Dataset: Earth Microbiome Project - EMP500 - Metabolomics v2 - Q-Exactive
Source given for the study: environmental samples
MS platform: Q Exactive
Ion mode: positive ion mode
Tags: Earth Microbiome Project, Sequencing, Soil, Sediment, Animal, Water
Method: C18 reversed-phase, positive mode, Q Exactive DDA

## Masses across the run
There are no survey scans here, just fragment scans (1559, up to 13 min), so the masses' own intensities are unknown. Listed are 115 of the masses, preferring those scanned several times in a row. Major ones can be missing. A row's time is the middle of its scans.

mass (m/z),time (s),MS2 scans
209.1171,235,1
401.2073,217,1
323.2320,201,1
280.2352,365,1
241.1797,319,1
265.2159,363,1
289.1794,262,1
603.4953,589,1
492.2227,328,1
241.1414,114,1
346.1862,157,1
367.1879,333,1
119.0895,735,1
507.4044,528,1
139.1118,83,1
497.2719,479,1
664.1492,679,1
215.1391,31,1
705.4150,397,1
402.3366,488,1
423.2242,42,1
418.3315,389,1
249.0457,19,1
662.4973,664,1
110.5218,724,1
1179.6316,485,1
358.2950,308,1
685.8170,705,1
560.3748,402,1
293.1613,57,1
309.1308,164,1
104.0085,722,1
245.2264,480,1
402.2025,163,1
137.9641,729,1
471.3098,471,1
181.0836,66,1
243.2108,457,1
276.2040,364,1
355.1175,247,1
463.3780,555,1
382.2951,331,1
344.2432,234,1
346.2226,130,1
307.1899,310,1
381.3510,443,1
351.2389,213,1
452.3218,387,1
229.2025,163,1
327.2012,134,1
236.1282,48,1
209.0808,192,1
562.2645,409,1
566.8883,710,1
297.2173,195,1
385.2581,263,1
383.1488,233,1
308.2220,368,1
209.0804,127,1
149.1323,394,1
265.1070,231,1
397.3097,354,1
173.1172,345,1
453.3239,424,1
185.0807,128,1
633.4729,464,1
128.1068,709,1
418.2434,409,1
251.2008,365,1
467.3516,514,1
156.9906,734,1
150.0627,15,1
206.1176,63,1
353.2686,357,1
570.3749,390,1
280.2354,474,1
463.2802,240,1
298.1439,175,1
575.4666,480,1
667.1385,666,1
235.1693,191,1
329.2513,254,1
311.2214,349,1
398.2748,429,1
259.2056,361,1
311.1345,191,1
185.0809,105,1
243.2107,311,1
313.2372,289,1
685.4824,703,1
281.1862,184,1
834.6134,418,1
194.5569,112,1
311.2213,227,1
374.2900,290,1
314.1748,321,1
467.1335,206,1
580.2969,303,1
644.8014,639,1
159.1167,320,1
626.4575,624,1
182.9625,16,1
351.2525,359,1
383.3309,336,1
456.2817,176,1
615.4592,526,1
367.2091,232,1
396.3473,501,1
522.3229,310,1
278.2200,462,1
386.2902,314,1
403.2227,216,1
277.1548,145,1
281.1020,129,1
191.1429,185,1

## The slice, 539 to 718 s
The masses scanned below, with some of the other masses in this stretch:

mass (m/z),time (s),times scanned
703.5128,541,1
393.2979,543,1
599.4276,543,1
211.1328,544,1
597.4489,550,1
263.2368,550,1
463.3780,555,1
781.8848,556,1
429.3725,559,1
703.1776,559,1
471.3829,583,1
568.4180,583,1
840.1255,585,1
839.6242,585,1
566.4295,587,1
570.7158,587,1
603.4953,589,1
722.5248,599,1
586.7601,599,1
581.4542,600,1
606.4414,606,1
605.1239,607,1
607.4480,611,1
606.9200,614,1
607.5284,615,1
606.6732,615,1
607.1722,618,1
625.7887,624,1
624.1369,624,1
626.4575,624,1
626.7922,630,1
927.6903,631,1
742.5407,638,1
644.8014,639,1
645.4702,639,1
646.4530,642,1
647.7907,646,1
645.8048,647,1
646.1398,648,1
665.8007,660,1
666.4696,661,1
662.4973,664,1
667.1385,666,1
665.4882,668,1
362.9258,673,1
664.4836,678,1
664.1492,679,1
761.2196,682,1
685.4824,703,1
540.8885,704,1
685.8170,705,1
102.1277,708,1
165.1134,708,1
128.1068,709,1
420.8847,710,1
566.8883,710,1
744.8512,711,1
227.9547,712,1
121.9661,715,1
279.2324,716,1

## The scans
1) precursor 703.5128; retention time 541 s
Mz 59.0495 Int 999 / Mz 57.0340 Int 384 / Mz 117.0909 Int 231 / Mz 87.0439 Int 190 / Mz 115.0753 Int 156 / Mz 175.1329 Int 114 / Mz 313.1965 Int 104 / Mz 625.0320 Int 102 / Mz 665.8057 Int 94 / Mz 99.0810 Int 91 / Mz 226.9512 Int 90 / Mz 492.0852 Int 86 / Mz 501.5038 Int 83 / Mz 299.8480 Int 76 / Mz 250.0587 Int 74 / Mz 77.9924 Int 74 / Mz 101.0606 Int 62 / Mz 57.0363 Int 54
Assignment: Small ions: 117.0909 C6H13O2+, 115.0753 C6H11O2+, 87.0439 C4H7O2+, 59.0495 C3H7O+.

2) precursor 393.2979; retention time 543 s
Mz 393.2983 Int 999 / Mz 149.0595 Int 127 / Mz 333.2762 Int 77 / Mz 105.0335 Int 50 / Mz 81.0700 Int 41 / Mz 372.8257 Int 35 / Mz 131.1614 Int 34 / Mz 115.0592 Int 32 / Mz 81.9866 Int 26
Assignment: The ion is C22H42NaO4+. Another ion of the same compound would help confirm this.

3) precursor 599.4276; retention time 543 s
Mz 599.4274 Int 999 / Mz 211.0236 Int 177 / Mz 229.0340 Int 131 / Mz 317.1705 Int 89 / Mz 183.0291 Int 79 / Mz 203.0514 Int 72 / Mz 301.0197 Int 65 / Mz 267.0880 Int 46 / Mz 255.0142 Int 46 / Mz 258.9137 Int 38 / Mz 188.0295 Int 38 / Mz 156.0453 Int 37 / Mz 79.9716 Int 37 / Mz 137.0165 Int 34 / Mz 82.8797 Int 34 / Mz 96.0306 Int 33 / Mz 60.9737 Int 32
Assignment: Best ion formula, uncertain: C35H60NaO6+. A better scan would help confirm this.

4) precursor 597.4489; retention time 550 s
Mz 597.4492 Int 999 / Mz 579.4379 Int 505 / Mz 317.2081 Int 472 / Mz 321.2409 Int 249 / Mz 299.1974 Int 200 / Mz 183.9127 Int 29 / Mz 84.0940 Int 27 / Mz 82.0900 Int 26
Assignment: Best ion formula, uncertain: C36H62NaO5+. Another ion of the same compound would help confirm this. (p = 0.60).
Fragment ions:
- 299.1974 C18H28NaO2+
- 317.2081 C18H30NaO3+
- 321.2409 C18H34NaO3+
- 579.4379 C36H60NaO4+
- 597.4492 C36H62NaO5+ (precursor)

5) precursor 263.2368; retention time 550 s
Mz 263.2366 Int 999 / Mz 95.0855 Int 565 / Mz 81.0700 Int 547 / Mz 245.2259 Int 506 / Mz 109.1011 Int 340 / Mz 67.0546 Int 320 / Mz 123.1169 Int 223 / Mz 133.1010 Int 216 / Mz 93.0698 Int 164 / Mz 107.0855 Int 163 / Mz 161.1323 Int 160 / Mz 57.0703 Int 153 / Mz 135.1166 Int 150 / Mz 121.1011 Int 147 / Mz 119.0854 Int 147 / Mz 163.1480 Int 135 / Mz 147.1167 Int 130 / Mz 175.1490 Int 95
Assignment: The ion is C18H31O+. (p = 1.00). Class: Fatty Acyls.
Fragment ions:
- 57.0703 C4H9+
- 67.0546 C5H7+
- 81.0700 C6H9+
- 93.0698 C7H9+
- 95.0855 C7H11+
- 107.0855 C8H11+
- 109.1011 C8H13+
- 119.0854 C9H11+
- 121.1011 C9H13+
- 123.1169 C9H15+
- 133.1010 C10H13+
- 135.1166 C10H15+
- 147.1167 C11H15+
- 161.1323 C12H17+
- 163.1480 C12H19+
- 175.1490 C13H19+
- 245.2259 C18H29+
- 263.2366 C18H31O+ (precursor)

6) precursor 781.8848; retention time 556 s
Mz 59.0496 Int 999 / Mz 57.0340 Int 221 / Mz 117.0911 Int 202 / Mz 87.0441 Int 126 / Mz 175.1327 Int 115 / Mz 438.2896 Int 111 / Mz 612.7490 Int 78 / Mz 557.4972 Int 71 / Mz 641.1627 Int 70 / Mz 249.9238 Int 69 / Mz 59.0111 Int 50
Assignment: Small ions: 117.0911 C6H13O2+, 87.0441 C4H7O2+, 59.0496 C3H7O+, 57.0340 C3H5O+.

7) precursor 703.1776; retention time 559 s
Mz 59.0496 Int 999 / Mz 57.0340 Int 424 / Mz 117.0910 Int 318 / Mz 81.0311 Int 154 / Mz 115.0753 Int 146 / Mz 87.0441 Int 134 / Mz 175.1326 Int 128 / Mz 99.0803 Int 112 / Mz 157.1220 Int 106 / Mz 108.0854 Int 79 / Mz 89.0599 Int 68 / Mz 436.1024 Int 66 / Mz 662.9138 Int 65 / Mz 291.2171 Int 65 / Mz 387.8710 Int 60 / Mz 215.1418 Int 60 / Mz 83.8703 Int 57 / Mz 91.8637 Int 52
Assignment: Small ions: 157.1220 C9H17O2+, 117.0910 C6H13O2+, 115.0753 C6H11O2+, 99.0803 C6H11O+, 89.0599 C4H9O2+, 87.0441 C4H7O2+, 59.0496 C3H7O+, 57.0340 C3H5O+.

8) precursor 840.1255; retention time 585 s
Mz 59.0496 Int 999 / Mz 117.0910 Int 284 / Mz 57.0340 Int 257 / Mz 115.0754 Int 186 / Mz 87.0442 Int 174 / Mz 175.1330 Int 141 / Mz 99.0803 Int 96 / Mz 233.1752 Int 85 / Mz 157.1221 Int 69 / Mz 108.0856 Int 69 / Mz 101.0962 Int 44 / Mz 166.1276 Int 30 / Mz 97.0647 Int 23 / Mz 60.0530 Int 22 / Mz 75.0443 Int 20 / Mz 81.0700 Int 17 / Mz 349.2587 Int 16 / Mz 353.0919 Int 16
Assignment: Small ions: 157.1221 C9H17O2+, 117.0910 C6H13O2+, 115.0754 C6H11O2+, 99.0803 C6H11O+, 87.0442 C4H7O2+, 59.0496 C3H7O+, 57.0340 C3H5O+.

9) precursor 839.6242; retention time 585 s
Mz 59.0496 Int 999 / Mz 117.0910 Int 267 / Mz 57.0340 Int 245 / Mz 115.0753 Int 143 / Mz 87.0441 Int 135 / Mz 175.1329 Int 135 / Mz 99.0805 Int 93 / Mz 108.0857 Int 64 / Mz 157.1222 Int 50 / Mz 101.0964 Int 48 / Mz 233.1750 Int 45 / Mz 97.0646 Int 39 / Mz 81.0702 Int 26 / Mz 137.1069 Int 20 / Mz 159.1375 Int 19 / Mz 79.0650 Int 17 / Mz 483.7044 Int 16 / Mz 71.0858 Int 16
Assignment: Small ions: 157.1222 C9H17O2+, 117.0910 C6H13O2+, 115.0753 C6H11O2+, 99.0805 C6H11O+, 87.0441 C4H7O2+, 59.0496 C3H7O+, 57.0340 C3H5O+.

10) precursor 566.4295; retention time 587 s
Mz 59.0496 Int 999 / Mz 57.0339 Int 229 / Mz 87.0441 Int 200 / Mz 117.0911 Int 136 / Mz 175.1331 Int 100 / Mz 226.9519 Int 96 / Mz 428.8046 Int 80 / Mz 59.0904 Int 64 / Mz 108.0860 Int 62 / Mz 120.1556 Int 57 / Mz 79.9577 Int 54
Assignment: Small ions: 117.0911 C6H13O2+, 87.0441 C4H7O2+, 59.0496 C3H7O+, 57.0339 C3H5O+.

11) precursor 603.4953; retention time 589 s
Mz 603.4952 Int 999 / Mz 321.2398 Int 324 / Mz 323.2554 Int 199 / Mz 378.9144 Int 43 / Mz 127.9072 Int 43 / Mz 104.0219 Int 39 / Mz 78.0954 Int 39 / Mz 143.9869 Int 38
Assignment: Best ion formula, uncertain: C36H68NaO5+. (p = 0.59).
Fragment ions:
- 321.2398 C18H34NaO3+
- 323.2554 C18H36NaO3+
- 603.4952 C36H68NaO5+ (precursor)

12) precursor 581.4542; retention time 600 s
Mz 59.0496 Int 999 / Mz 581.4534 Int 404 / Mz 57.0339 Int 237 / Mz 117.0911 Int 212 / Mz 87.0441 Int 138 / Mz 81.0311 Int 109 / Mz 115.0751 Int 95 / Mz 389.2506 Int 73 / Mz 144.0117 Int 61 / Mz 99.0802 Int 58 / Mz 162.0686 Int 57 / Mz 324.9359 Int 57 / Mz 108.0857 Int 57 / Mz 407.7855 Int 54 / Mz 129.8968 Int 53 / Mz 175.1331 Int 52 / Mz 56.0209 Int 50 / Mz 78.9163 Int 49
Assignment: Ranked ion formulas (unconfirmed): C36H62NaO4+ 0.09. Small ions: 117.0911 C6H13O2+, 115.0751 C6H11O2+, 99.0802 C6H11O+, 87.0441 C4H7O2+, 59.0496 C3H7O+, 57.0339 C3H5O+.

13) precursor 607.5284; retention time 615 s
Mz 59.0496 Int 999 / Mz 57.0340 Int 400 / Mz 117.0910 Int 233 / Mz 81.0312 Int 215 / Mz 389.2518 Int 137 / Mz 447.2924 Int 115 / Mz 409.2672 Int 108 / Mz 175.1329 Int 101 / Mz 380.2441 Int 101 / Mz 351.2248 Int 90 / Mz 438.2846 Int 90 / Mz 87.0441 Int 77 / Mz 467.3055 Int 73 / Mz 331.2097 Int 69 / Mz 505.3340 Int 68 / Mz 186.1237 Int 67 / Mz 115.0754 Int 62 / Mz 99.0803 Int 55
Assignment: Small ions: 117.0910 C6H13O2+, 115.0754 C6H11O2+, 99.0803 C6H11O+, 87.0441 C4H7O2+, 59.0496 C3H7O+.

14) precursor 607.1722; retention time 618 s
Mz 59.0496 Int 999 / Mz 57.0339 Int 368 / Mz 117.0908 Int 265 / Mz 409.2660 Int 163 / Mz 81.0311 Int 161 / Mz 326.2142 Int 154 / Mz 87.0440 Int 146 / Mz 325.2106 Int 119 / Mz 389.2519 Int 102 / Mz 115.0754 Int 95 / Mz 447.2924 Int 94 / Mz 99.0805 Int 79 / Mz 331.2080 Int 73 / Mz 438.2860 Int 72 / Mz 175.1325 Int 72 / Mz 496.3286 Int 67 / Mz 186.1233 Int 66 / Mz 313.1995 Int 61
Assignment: Small ions: 117.0908 C6H13O2+, 115.0754 C6H11O2+, 99.0805 C6H11O+, 87.0440 C4H7O2+, 59.0496 C3H7O+, 57.0339 C3H5O+.

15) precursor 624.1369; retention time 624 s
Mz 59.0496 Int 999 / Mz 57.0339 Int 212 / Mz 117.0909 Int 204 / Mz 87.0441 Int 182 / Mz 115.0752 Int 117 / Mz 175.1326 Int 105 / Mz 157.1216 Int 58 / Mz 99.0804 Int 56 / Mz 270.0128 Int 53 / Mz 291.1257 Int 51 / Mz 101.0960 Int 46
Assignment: Ranked ion formulas (unconfirmed): C27H30NO14S+ 0.32. Small ions: 117.0909 C6H13O2+, 115.0752 C6H11O2+, 99.0804 C6H11O+, 87.0441 C4H7O2+, 59.0496 C3H7O+, 57.0339 C3H5O+.

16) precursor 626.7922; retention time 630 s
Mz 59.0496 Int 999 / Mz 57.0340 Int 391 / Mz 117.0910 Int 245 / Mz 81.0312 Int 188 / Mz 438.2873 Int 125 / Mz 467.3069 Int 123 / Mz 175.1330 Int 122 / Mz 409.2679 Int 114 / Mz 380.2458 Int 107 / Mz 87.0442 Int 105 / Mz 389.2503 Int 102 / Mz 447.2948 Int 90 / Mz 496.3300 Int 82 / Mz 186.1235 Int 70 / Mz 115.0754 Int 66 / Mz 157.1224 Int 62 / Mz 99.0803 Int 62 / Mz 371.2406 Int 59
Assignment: Small ions: 157.1224 C9H17O2+, 117.0910 C6H13O2+, 115.0754 C6H11O2+, 99.0803 C6H11O+, 87.0442 C4H7O2+, 59.0496 C3H7O+.

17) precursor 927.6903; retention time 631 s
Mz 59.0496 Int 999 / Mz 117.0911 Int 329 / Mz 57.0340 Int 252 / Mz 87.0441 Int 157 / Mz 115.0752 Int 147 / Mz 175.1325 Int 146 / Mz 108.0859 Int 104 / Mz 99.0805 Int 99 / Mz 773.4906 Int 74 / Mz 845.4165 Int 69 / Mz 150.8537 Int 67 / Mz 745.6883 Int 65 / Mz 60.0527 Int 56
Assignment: Small ions: 117.0911 C6H13O2+, 115.0752 C6H11O2+, 99.0805 C6H11O+, 87.0441 C4H7O2+, 59.0496 C3H7O+, 57.0340 C3H5O+.

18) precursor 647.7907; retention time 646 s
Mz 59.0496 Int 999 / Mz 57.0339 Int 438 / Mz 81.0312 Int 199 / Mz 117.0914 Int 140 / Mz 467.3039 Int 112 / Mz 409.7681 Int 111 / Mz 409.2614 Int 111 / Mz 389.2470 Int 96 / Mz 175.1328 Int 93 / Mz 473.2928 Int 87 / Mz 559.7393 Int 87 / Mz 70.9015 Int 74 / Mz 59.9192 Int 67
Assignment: Small ions: 117.0914 C6H13O2+, 59.0496 C3H7O+, 57.0339 C3H5O+.

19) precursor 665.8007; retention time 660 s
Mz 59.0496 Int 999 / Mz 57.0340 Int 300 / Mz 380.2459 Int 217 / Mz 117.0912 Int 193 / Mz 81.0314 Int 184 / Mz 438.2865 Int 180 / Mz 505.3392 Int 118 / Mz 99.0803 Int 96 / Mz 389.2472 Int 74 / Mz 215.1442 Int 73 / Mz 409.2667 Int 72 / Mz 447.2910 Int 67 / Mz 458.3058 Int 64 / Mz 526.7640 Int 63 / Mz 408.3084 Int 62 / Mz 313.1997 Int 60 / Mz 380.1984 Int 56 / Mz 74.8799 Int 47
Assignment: Small ions: 117.0912 C6H13O2+, 99.0803 C6H11O+, 59.0496 C3H7O+.

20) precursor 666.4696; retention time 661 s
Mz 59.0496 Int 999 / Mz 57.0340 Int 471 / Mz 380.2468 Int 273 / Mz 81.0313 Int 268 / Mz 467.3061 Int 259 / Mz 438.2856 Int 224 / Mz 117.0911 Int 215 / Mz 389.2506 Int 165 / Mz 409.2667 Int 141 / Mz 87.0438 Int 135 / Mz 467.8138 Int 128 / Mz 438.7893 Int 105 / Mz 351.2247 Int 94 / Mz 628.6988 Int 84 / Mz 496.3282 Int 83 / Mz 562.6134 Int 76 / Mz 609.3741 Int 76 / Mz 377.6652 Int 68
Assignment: Small ions: 117.0911 C6H13O2+, 87.0438 C4H7O2+, 59.0496 C3H7O+, 57.0340 C3H5O+.

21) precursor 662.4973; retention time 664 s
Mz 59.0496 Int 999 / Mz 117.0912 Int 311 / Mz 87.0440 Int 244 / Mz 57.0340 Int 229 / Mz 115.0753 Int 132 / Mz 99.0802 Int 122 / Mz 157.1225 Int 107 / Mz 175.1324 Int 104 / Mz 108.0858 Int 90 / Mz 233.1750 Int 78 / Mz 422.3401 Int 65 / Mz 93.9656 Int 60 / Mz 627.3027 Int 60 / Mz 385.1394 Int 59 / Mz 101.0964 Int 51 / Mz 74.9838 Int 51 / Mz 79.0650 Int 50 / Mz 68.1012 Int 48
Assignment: Ranked ion formulas (unconfirmed): C39H68NO7+ 0.25. Small ions: 157.1225 C9H17O2+, 117.0912 C6H13O2+, 115.0753 C6H11O2+, 101.0964 C6H13O+, 99.0802 C6H11O+, 87.0440 C4H7O2+, 59.0496 C3H7O+.

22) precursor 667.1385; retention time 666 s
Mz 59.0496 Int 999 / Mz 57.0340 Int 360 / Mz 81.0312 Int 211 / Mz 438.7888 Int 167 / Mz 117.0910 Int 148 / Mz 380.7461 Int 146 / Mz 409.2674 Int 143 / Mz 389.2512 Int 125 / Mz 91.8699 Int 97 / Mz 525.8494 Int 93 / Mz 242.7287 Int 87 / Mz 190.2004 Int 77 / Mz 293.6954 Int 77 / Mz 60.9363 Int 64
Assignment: Small ions: 117.0910 C6H13O2+, 59.0496 C3H7O+, 57.0340 C3H5O+.

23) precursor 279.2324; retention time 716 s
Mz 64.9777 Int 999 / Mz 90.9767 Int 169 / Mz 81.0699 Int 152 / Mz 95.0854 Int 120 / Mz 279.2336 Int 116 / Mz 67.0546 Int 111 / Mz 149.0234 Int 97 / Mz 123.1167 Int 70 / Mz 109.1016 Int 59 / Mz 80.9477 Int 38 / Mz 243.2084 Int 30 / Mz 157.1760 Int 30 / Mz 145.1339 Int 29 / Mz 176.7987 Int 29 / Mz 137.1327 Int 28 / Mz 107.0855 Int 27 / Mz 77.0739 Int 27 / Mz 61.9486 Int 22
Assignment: Best ion formula, uncertain: C18H31O2+. A better scan would help confirm this. Some main peaks are unassigned, so the spectrum may be mixed.

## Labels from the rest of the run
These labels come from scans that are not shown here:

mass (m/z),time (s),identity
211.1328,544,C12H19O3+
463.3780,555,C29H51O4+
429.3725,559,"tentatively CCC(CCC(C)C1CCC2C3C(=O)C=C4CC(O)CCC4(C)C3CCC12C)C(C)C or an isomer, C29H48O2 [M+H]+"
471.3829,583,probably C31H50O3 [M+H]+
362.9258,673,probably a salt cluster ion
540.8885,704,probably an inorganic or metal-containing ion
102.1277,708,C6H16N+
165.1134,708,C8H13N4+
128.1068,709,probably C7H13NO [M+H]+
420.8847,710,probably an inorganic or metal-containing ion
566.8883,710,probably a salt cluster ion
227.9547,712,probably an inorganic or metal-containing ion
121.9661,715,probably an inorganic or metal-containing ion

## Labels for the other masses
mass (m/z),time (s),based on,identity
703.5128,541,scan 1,unlabelled
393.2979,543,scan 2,probably C22H42NaO4+
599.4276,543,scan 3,tentatively C35H60NaO6+
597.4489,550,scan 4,tentatively C36H62NaO5+
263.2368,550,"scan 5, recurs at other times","C18H31O+ (perhaps background, or a peak's tail)"
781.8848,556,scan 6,unlabelled
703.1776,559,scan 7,unlabelled
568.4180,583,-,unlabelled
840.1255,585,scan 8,unlabelled
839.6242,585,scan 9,unlabelled
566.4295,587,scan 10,unlabelled
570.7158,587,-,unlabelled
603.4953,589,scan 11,tentatively C36H68NaO5+
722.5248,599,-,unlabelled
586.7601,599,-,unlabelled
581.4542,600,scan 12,unlabelled
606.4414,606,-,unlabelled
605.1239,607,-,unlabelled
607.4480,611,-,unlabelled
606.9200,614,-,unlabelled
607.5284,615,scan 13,unlabelled
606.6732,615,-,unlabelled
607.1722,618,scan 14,unlabelled
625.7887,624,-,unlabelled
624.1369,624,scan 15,unlabelled
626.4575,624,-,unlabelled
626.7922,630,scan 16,unlabelled
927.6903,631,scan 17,unlabelled
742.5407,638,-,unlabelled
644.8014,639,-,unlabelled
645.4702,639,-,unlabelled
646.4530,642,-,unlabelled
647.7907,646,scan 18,unlabelled
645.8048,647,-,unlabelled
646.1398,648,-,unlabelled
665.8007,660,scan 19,unlabelled
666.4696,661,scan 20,unlabelled
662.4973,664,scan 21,unlabelled
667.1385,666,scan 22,unlabelled
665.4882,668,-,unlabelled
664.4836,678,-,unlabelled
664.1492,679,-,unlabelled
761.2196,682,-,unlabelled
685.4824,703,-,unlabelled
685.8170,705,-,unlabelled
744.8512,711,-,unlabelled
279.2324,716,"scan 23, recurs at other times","tentatively C18H31O2+ (the spectrum may be mixed) (perhaps background, or a peak's tail)"